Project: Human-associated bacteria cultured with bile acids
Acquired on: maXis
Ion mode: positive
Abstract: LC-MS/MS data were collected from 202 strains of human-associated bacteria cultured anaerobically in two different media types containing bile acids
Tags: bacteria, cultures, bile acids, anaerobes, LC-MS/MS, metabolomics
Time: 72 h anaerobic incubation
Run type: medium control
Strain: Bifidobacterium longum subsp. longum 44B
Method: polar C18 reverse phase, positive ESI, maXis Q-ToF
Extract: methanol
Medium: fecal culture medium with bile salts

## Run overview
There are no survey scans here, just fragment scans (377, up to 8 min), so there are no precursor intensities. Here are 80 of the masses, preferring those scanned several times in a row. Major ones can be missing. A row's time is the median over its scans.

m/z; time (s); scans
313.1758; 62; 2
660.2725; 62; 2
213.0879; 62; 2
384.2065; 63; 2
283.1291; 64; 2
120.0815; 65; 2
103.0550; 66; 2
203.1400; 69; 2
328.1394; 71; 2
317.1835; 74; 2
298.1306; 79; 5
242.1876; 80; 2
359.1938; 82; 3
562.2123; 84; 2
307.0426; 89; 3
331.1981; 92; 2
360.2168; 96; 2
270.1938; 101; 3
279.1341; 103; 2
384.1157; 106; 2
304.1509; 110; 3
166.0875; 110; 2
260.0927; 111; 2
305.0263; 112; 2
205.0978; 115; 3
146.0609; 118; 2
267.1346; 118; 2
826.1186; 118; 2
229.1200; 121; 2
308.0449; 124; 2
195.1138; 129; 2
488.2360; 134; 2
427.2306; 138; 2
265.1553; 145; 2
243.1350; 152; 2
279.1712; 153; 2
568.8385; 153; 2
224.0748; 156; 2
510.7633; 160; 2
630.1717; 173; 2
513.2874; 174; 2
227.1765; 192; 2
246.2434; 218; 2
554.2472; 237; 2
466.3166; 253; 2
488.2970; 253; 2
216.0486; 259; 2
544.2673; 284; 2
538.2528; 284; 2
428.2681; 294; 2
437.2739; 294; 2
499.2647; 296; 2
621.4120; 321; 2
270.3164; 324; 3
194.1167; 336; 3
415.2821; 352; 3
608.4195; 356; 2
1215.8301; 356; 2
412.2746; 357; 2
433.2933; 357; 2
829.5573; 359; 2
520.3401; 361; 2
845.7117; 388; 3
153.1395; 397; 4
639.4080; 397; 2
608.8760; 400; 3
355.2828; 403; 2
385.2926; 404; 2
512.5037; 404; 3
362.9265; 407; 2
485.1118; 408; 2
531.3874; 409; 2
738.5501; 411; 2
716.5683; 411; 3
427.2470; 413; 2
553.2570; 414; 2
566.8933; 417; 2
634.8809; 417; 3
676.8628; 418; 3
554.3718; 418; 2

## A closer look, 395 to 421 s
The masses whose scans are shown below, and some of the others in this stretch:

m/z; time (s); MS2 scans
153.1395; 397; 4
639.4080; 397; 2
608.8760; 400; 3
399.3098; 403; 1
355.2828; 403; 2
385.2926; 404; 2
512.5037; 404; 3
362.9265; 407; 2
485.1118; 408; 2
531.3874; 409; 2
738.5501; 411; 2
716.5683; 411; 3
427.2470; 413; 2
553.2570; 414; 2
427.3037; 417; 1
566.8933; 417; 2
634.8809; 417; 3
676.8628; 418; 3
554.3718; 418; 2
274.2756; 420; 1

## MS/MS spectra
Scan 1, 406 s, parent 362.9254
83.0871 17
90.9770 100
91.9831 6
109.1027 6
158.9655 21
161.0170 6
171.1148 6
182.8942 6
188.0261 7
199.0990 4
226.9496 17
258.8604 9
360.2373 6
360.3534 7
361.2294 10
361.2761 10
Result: Likely salt cluster ion.

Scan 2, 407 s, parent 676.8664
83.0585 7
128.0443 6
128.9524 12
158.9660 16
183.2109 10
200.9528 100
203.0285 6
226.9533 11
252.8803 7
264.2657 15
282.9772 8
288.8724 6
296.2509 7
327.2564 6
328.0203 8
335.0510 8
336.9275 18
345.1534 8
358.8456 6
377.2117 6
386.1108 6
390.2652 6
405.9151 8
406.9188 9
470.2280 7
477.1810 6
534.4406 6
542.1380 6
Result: Likely inorganic or metal-containing ion. A better scan would help confirm this.

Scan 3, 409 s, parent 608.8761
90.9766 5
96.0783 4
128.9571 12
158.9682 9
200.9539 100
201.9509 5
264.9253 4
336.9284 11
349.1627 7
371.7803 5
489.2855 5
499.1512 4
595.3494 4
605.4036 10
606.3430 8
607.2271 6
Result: Likely inorganic or metal-containing ion. A better scan would help confirm this.

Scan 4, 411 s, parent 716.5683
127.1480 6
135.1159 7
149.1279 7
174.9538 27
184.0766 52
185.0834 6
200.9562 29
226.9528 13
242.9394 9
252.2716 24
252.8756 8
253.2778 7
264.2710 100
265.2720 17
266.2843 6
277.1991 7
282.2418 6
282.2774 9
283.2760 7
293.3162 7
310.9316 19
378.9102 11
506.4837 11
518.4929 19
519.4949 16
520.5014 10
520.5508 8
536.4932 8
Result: Small ions: 149.1279 C6H17N2O2+, 135.1159 C10H15+, 127.1480 C9H19+. No formula scored well. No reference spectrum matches.

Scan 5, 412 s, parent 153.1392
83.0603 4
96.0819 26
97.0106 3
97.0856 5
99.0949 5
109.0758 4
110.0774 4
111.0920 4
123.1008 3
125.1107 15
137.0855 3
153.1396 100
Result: Tentative composition C9H17N2+.

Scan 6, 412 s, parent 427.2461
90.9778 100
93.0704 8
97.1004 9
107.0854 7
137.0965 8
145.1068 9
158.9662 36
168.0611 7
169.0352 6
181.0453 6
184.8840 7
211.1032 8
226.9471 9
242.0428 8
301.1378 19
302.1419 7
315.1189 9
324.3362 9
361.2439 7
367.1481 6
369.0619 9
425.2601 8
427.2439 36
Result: Tentative composition C24H36NaO5+. A better scan would help confirm this.

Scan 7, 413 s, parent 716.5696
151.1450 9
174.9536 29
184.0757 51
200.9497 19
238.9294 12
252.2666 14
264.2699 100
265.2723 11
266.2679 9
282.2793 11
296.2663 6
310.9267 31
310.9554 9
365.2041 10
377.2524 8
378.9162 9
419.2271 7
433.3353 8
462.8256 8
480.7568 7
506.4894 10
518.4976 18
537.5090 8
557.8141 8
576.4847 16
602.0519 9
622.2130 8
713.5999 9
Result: No formula scored well. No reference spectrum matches.

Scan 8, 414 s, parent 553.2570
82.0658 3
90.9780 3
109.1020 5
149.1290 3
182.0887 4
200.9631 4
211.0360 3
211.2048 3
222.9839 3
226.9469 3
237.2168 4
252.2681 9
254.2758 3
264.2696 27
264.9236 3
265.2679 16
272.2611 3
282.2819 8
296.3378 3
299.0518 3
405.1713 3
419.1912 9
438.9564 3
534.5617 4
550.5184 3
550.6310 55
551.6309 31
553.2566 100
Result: Small ions: 109.1020 C8H13+, 82.0658 C5H8N+. No formula scored well. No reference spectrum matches.

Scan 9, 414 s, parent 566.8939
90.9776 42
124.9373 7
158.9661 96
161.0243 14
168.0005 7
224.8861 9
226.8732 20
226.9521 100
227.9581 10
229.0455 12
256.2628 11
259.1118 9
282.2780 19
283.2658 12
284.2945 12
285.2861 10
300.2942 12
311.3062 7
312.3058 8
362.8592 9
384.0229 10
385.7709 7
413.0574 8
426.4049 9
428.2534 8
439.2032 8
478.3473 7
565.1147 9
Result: Likely inorganic or metal-containing ion. A better scan would help confirm this.

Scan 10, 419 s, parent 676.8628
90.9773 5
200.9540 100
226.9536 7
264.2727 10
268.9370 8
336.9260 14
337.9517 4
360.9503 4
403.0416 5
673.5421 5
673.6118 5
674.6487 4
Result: Likely inorganic or metal-containing ion.

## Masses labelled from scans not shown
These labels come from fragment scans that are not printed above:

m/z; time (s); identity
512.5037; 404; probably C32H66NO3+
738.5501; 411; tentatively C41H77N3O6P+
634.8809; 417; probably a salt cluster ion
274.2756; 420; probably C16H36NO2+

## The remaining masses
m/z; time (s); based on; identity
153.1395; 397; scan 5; tentatively C9H17N2+
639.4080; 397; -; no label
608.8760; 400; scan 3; probably an inorganic or metal-containing ion
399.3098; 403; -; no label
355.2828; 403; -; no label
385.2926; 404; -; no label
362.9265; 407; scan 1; probably a salt cluster ion
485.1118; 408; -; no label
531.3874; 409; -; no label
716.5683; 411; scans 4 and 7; no label
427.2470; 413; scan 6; tentatively C24H36NaO5+
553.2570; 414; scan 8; no label
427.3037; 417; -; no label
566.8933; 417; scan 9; probably an inorganic or metal-containing ion
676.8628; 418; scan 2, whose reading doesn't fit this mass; no label
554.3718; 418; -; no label